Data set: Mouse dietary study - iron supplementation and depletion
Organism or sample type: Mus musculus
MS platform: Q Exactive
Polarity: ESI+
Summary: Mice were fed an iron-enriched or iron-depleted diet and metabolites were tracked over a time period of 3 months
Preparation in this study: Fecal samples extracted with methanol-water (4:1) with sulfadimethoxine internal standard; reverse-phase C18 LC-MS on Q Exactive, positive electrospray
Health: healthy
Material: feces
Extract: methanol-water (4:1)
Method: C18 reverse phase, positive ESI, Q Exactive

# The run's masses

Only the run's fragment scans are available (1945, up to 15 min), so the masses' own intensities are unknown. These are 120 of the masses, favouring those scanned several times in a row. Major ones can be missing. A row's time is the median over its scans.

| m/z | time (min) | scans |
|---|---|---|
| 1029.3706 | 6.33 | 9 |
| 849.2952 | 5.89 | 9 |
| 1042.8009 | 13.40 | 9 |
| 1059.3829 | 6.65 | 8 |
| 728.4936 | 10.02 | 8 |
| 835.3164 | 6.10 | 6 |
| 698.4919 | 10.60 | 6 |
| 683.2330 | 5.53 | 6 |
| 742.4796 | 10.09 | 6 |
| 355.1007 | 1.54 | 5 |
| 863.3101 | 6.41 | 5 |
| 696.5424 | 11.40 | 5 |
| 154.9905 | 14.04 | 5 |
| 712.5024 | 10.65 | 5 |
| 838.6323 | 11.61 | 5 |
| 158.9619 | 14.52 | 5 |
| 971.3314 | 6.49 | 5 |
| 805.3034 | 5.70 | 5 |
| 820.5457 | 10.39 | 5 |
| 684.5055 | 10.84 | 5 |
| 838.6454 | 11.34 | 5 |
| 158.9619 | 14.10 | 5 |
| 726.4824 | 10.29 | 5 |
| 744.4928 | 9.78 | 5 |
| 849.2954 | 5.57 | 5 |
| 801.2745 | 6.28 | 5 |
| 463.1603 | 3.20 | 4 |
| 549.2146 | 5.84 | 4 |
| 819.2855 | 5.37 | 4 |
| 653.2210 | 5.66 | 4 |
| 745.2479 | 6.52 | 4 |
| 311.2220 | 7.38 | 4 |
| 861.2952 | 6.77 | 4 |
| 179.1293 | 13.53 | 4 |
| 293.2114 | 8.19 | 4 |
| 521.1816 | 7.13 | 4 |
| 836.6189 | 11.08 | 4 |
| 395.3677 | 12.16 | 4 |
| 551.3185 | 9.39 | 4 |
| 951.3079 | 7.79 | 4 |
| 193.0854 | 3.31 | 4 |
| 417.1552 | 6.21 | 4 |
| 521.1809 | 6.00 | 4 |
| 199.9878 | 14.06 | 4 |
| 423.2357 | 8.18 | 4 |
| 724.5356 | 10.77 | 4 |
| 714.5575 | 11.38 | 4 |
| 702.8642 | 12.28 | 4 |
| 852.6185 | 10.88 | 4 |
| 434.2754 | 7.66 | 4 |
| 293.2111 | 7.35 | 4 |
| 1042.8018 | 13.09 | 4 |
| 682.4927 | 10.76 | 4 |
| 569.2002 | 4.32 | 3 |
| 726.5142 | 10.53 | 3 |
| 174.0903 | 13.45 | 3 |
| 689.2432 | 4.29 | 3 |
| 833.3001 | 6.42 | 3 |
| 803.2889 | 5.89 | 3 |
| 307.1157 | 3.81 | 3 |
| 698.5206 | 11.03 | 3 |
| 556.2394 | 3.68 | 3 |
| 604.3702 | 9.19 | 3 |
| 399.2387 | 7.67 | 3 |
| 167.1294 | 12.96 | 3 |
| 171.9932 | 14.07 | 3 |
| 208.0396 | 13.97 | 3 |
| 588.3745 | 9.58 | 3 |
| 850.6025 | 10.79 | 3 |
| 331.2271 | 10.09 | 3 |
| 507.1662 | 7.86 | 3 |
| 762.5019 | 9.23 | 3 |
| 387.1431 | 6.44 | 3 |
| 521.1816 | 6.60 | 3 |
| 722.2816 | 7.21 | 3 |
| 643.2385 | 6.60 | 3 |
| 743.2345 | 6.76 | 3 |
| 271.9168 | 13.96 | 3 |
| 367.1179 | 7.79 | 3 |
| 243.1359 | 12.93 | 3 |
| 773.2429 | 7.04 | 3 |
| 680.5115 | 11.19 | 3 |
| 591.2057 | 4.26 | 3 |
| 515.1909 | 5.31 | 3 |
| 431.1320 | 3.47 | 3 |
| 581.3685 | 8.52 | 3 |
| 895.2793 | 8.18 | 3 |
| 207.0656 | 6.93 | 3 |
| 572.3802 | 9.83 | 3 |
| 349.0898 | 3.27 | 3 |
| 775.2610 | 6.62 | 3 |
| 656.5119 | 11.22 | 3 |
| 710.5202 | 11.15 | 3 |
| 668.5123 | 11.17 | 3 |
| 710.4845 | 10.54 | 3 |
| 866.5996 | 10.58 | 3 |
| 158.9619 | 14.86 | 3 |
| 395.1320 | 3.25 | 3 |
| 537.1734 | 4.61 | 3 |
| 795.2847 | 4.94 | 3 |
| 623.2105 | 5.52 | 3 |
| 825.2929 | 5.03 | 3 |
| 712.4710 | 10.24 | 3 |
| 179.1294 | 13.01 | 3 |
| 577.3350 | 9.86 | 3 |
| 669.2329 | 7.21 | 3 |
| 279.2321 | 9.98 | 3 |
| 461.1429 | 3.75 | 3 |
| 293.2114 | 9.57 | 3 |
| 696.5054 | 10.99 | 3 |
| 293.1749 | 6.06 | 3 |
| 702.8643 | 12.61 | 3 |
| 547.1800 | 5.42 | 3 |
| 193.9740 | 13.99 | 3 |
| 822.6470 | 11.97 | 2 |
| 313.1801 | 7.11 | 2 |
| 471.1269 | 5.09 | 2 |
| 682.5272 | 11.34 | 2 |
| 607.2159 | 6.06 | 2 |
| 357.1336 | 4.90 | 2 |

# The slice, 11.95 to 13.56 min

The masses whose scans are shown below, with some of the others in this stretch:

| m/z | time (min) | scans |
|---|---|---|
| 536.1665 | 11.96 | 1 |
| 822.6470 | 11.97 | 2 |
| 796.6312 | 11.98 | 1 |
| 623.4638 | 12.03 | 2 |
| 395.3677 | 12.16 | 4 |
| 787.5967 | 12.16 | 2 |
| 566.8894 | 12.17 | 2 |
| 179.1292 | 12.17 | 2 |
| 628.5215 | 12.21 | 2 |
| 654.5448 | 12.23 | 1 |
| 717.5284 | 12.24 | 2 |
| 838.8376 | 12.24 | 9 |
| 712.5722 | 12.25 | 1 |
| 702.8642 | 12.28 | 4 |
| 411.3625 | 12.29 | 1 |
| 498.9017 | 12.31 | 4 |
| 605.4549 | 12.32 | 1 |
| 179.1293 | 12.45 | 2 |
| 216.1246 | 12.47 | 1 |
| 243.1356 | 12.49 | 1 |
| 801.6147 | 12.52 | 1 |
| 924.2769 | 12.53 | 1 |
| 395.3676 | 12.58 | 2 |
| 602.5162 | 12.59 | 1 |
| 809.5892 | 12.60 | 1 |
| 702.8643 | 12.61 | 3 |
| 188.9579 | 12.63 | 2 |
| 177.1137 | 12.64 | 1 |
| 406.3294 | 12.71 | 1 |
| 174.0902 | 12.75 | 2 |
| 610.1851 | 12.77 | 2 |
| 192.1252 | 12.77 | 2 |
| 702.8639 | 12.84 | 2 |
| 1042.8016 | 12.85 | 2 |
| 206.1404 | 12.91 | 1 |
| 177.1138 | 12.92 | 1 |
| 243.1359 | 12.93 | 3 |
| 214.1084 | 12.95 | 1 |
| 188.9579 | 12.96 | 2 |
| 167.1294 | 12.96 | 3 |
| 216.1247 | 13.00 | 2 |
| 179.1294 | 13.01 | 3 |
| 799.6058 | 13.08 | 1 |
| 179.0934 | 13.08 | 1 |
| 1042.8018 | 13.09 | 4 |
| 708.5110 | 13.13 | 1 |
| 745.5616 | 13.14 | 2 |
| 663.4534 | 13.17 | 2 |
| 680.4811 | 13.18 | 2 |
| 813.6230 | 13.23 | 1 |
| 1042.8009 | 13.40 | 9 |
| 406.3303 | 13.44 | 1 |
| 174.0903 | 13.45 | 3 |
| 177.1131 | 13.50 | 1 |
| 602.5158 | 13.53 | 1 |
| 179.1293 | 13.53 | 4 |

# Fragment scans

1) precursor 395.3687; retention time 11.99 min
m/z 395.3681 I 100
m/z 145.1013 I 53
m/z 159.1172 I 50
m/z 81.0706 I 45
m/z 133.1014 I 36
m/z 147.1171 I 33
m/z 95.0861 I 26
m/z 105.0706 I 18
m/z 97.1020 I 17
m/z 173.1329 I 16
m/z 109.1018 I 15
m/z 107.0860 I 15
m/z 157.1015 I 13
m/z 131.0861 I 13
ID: Ion formula probably C29H47+. Confidence 0.88. Likely class: Steroids and steroid derivatives.
Peak assignments: 395.3681: precursor; 173.1329: C13H17+; 159.1172: C12H15+; 157.1015: C12H13+; 147.1171: C11H15+; 145.1013: C11H13+; 133.1014: C10H13+; 131.0861: C10H11+; 109.1018: C8H13+; 107.0860: C8H11+; 105.0706: C8H9+; 97.1020: C7H13+; 95.0861: C7H11+; 81.0706: C6H9+
Possible structures (probability): Ikshusterol, CCC(CCC(C)C1CCC2C3C(O)C=C4CC(O)CCC4(C)C3CCC12C)C(C)C as [M+H-2H2O]+ 0.19; Stigmast-4-ene-3,6-diol, CCC(CCC(C)C1CCC2C3CC(O)C4=CC(O)CCC4(C)C3CCC12C)C(C)C as [M+H-2H2O]+ 0.04; CCC(CCC(C)C1CCC2C3C=CC4=CC=CCC4(C)C3CCC12C)C(C)C as [M+H]+ 0.04; something else 0.73

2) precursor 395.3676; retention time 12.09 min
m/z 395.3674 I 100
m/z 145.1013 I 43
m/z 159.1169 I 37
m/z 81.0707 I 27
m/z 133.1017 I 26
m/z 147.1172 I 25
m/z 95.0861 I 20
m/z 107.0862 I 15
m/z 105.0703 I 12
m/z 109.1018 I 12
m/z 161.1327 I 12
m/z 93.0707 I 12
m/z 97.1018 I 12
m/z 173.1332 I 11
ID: Ion formula probably C29H47+. Confidence 0.88. Likely class: Steroids and steroid derivatives.
Peak assignments: 395.3674: precursor; 173.1332: C13H17+; 161.1327: C12H17+; 159.1169: C12H15+; 147.1172: C11H15+; 145.1013: C11H13+; 133.1017: C10H13+; 109.1018: C8H13+; 107.0862: C8H11+; 105.0703: C8H9+; 97.1018: C7H13+; 95.0861: C7H11+; 93.0707: C7H9+; 81.0707: C6H9+
Possible structures (probability): Ikshusterol, CCC(CCC(C)C1CCC2C3C(O)C=C4CC(O)CCC4(C)C3CCC12C)C(C)C as [M+H-2H2O]+ 0.19; Stigmast-4-ene-3,6-diol, CCC(CCC(C)C1CCC2C3CC(O)C4=CC(O)CCC4(C)C3CCC12C)C(C)C as [M+H-2H2O]+ 0.04; CCC(CCC(C)C1CCC2C3C=CC4=CC=CCC4(C)C3CCC12C)C(C)C as [M+H]+ 0.04; something else 0.73

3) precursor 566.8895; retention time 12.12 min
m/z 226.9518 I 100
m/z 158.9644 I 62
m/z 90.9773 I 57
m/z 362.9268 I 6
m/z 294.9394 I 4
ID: Reads as salt cluster ion. Confidence 0.80.

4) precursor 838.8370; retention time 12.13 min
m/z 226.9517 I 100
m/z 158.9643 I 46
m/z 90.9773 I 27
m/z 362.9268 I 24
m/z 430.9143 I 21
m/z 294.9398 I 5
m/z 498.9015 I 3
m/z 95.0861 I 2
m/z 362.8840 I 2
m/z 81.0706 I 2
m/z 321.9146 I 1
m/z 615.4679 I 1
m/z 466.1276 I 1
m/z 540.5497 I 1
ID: Reads as salt cluster ion. This scan alone may not settle the call. Confidence 0.88.

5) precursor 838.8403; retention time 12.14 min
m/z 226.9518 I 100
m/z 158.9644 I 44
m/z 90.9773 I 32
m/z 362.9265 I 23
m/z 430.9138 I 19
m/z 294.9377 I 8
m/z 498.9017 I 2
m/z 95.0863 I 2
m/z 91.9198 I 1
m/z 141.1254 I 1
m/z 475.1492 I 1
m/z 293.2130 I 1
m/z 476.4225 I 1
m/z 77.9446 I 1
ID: Reads as salt cluster ion. This scan alone may not settle the call. Confidence 0.88.

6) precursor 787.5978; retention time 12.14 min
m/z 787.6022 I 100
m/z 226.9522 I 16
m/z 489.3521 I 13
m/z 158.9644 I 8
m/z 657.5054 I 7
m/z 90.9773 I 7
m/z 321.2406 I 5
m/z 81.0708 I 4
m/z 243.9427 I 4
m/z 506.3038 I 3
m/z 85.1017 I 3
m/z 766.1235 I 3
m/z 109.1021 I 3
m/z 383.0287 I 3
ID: Low-mass fragments fit 109.1021 C8H13+, 85.1017 C6H13+.

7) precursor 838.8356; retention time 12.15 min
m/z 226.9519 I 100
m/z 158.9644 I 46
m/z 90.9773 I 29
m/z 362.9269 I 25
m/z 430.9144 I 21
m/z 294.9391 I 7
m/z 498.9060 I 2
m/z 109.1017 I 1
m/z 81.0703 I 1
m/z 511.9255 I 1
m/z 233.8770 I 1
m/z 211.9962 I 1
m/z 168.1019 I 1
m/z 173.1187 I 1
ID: Reads as salt cluster ion. This scan alone may not settle the call. Confidence 0.72.

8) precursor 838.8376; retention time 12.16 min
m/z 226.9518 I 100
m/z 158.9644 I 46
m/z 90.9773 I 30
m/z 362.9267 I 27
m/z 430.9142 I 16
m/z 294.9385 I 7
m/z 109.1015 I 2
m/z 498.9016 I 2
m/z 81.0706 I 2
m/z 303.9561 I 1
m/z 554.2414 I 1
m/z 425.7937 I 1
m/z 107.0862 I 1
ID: Reads as salt cluster ion. This scan alone may not settle the call. Confidence 0.88.

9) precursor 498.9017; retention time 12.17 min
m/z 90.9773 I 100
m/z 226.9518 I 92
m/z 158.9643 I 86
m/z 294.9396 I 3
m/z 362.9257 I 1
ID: Reads as salt cluster ion. Confidence 0.96.

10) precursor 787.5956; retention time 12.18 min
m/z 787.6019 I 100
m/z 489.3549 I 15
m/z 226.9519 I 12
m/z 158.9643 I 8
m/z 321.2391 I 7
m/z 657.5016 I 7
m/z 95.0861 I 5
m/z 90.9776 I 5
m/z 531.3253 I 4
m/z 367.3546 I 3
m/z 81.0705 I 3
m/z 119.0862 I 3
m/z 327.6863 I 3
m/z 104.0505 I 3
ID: Low-mass fragments fit 119.0862 C9H11+, 95.0861 C7H11+, 81.0705 C6H9+.

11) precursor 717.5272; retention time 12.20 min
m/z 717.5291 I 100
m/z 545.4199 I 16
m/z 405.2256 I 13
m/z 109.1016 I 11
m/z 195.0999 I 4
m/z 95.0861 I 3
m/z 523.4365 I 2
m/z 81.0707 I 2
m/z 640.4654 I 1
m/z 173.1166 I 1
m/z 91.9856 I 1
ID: Ion formula probably C41H74NaO8+. Confidence 0.57.
Peak assignments: 717.5291: precursor; 545.4199: C32H58NaO5+; 405.2256: C21H34NaO6+; 195.0999: C9H16NaO3+; 109.1016: C8H13+; 95.0861: C7H11+; 81.0707: C6H9+

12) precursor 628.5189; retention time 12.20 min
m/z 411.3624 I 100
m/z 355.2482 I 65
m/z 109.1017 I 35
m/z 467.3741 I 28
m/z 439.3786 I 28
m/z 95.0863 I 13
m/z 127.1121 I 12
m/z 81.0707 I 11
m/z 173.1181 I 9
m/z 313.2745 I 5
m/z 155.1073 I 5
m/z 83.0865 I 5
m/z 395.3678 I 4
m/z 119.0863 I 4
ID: Low-mass fragments fit 173.1181 C9H17O3+, 155.1073 C9H15O2+, 127.1121 C8H15O+, 109.1017 C8H13+, 95.0863 C7H11+.

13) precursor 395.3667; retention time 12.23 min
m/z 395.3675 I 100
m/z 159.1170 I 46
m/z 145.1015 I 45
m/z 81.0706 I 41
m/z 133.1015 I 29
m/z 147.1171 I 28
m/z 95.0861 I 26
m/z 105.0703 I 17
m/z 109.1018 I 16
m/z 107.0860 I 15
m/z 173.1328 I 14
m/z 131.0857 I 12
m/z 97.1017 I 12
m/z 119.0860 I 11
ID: Ion formula probably C29H47+. Confidence 0.88. Likely class: Steroids and steroid derivatives.
Peak assignments: 395.3675: precursor; 173.1328: C13H17+; 159.1170: C12H15+; 147.1171: C11H15+; 145.1015: C11H13+; 133.1015: C10H13+; 131.0857: C10H11+; 119.0860: C9H11+; 109.1018: C8H13+; 107.0860: C8H11+; 105.0703: C8H9+; 97.1017: C7H13+; 95.0861: C7H11+; 81.0706: C6H9+
Possible structures (probability): Ikshusterol, CCC(CCC(C)C1CCC2C3C(O)C=C4CC(O)CCC4(C)C3CCC12C)C(C)C as [M+H-2H2O]+ 0.19; Stigmast-4-ene-3,6-diol, CCC(CCC(C)C1CCC2C3CC(O)C4=CC(O)CCC4(C)C3CCC12C)C(C)C as [M+H-2H2O]+ 0.04; CCC(CCC(C)C1CCC2C3C=CC4=CC=CCC4(C)C3CCC12C)C(C)C as [M+H]+ 0.04; something else 0.73

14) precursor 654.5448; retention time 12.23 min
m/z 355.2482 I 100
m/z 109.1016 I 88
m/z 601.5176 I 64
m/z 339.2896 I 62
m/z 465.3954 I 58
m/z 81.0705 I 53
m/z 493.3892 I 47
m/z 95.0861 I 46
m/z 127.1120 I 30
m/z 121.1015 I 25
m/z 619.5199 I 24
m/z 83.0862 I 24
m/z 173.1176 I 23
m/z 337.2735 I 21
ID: Low-mass fragments fit 173.1176 C9H17O3+, 127.1120 C8H15O+, 121.1015 C9H13+, 109.1016 C8H13+, 95.0861 C7H11+, 83.0862 C6H11+, 81.0705 C6H9+.

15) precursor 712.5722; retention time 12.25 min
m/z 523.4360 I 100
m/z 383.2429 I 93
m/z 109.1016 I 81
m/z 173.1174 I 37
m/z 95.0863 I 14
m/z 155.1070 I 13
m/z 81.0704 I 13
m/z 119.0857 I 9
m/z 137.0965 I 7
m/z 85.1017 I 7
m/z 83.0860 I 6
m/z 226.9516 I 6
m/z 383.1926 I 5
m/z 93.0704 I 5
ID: Ion formula probably C41H78NO8+.
Peak assignments: 523.4360: C32H59O5+; 383.2429: C21H35O6+; 173.1174: C9H17O3+; 155.1070: C9H15O2+; 137.0965: C9H13O+; 119.0857: C9H11+; 109.1016: C8H13+; 95.0863: C7H11+; 93.0704: C7H9+; 85.1017: C6H13+; 83.0860: C6H11+; 81.0704: C6H9+

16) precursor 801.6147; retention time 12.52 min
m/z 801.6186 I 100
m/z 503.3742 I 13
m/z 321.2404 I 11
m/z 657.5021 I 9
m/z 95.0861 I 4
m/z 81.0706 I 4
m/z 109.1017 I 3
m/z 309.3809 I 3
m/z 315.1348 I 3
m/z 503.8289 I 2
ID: Low-mass fragments fit 109.1017 C8H13+, 95.0861 C7H11+, 81.0706 C6H9+.

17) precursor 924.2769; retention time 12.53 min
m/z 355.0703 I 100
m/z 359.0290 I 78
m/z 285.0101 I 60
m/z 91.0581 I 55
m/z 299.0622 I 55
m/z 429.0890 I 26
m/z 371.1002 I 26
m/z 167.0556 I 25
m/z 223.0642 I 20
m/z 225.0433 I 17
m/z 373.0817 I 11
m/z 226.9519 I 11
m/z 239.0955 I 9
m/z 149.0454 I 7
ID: Reads as siloxane background ion. Confidence 0.95.

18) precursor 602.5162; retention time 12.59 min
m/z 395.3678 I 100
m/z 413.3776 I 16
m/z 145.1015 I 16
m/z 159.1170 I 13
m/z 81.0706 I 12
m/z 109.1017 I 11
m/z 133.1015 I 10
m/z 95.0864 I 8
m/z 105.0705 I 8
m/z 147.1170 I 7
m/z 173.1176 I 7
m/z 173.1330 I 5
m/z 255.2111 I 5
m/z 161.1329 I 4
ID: Candidate ion formulas, none certain: C38H68NO4+, score 0.68. The first would be C38H64O4 as [M+NH4]+. If C38H68NO4+: assigned product ions: 395.3678 C29H47+, 255.2111 C19H27+, 173.1330 C13H17+, 173.1176 C9H17O3+, 161.1329 C12H17+, 159.1170 C12H15+, 147.1170 C11H15+, 145.1015 C11H13+, 133.1015 C10H13+, 109.1017 C8H13+, 105.0705 C8H9+, 95.0864 C7H11+, 81.0706 C6H9+.

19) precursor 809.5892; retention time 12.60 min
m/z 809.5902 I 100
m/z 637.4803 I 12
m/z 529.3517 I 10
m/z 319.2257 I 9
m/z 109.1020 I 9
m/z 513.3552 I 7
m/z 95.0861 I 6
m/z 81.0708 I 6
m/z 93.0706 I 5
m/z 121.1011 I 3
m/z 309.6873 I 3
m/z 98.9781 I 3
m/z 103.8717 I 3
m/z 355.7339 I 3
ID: Low-mass fragments fit 121.1011 C9H13+, 109.1020 C8H13+, 95.0861 C7H11+, 93.0706 C7H9+.

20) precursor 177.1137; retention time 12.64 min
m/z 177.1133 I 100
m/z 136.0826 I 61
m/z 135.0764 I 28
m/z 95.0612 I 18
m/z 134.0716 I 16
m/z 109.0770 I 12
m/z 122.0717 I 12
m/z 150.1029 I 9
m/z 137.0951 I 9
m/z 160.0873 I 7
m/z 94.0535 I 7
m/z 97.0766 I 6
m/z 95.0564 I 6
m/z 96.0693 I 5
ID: Likely formula C9H12N4 ([M+H]+, ion C9H13N4+). Confidence 0.79.
Peak assignments: 177.1133: precursor; 160.0873: C9H10N3+ (loss of NH3); 150.1029: C8H12N3+ (loss of HCN); 137.0951: C7H11N3+•; 134.0716: C7H8N3+ (loss of C2H5N); 122.0717: C6H8N3+ (loss of C3H5N); 109.0770: C6H9N2+ (loss of C3H4N2); 97.0766: C5H9N2+ (loss of C4H4N2); 95.0612: C5H7N2+ (loss of C4H6N2); 94.0535: C5H6N2+•

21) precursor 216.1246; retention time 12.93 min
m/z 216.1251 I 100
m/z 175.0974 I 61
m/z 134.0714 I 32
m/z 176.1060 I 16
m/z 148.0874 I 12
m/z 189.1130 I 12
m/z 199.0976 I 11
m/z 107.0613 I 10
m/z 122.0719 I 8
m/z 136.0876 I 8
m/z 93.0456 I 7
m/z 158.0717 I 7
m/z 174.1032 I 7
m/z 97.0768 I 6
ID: Ion formula C11H14N5+; adduct and structure open. Confidence 1.00.
Peak assignments: 216.1251: precursor; 199.0976: C11H11N4+ (loss of NH3); 176.1060: C9H12N4+•; 174.1032: C10H12N3+ (loss of CH2N2); 158.0717: C9H8N3+ (loss of C2H6N2); 148.0874: C8H10N3+ (loss of C3H4N2); 136.0876: C7H10N3+ (loss of C4H4N2); 134.0714: C7H8N3+ (loss of C4H6N2); 122.0719: C6H8N3+ (loss of C5H6N2); 107.0613: C6H7N2+; 97.0768: C5H9N2+; 93.0456: C5H5N2+

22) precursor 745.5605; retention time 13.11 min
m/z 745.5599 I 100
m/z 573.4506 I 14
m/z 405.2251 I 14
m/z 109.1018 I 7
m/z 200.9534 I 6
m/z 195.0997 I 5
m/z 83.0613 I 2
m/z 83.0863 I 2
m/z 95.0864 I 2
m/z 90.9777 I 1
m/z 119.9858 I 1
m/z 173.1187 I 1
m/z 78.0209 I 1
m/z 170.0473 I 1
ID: Low-mass fragments fit 109.1018 C8H13+, 83.0863 C6H11+.

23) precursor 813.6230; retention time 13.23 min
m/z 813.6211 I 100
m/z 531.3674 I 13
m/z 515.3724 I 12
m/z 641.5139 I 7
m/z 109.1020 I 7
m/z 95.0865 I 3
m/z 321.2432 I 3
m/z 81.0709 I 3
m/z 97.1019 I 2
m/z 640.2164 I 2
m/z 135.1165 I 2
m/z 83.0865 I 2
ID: Low-mass fragments fit 109.1020 C8H13+, 97.1019 C7H13+.

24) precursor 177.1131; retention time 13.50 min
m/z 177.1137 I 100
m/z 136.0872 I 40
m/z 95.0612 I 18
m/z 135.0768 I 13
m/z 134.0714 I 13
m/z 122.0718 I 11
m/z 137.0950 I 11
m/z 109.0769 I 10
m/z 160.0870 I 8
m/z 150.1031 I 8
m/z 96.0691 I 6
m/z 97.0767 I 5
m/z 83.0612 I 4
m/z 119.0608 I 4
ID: Ion formula C9H13N4+; adduct and structure open. Confidence 1.00.
Peak assignments: 177.1137: precursor; 160.0870: C9H10N3+ (loss of NH3); 150.1031: C8H12N3+ (loss of HCN); 137.0950: C7H11N3+•; 136.0872: C7H10N3+ (loss of C2H3N); 134.0714: C7H8N3+ (loss of C2H5N); 122.0718: C6H8N3+ (loss of C3H5N); 119.0608: C7H7N2+ (loss of C2H6N2); 109.0769: C6H9N2+ (loss of C3H4N2); 97.0767: C5H9N2+ (loss of C4H4N2); 95.0612: C5H7N2+ (loss of C4H6N2); 83.0612: C4H7N2+ (loss of C5H6N2)

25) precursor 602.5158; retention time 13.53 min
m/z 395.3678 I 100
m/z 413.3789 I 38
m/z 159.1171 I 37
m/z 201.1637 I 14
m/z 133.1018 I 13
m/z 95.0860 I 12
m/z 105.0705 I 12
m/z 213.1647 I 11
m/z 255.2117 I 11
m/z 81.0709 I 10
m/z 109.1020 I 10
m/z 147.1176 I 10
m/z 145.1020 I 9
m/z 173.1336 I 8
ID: Candidate ion formulas, none certain: C38H68NO4+, score 0.78. The first would be C38H64O4 as [M+NH4]+. If C38H68NO4+: fragments: 413.3789 C29H49O+, 395.3678 C29H47+, 255.2117 C19H27+, 213.1647 C16H21+, 201.1637 C15H21+, 173.1336 C13H17+, 159.1171 C12H15+, 147.1176 C11H15+, 145.1020 C11H13+, 133.1018 C10H13+, 109.1020 C8H13+, 105.0705 C8H9+, 95.0860 C7H11+, 81.0709 C6H9+.

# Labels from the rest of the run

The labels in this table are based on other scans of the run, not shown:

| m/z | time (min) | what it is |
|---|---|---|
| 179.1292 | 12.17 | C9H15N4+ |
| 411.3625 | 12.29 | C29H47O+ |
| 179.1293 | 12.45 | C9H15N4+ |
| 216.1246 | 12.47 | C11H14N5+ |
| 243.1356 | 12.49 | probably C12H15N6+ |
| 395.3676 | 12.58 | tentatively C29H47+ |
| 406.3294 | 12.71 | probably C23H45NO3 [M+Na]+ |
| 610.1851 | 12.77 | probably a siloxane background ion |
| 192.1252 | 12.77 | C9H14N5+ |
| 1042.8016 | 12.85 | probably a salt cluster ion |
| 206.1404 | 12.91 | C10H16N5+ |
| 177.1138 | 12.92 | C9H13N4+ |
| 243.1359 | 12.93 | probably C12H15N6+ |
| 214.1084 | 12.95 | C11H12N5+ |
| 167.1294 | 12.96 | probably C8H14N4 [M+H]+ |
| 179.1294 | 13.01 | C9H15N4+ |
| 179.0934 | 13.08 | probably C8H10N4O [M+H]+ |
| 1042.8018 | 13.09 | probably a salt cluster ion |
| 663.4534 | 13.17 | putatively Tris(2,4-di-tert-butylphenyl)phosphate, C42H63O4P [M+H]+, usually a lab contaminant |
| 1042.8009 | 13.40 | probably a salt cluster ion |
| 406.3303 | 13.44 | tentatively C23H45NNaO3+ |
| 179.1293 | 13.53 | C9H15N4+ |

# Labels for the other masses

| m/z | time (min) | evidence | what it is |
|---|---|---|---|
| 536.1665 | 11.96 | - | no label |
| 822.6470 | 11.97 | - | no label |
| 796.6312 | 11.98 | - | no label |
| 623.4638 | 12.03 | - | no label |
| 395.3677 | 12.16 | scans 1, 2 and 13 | tentatively C29H47+ |
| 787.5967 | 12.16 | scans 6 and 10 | no label |
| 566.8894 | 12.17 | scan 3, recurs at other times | probably a salt cluster ion (perhaps background, or a peak's tail) |
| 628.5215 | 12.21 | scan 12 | no label |
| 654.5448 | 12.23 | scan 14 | no label |
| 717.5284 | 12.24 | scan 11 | tentatively C41H74NaO8+ |
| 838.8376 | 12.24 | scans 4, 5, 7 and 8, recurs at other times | probably a salt cluster ion (perhaps background, or a peak's tail) |
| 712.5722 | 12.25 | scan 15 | tentatively C41H78NO8+ |
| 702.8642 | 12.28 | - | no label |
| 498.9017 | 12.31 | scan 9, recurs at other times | probably a salt cluster ion (perhaps background, or a peak's tail) |
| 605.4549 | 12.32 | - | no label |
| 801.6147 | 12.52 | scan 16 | no label |
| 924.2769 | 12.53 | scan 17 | probably a siloxane background ion |
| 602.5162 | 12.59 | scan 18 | no label |
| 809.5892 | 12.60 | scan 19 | no label |
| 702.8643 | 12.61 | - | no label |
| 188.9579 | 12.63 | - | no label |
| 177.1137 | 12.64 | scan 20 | probably C9H12N4 [M+H]+ |
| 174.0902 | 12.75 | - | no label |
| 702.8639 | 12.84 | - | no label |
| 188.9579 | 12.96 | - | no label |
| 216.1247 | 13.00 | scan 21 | C11H14N5+ |
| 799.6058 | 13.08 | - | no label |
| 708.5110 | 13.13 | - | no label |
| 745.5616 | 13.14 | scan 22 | no label |
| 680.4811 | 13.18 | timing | probably [M+NH4]+ of the molecule that gives 663.4534 (putatively Tris(2,4-di-tert-butylphenyl)phosphate), usually a lab contaminant |
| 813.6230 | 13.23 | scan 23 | no label |
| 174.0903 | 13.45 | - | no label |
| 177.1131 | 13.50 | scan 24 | C9H13N4+ |
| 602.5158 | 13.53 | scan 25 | no label |

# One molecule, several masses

- At 13.17 min, 2 masses probably come from one molecule, putatively Tris(2,4-di-tert-butylphenyl)phosphate (C42H63O4P), usually a lab contaminant: 663.4534 [M+H]+ and 680.4811 [M+NH4]+.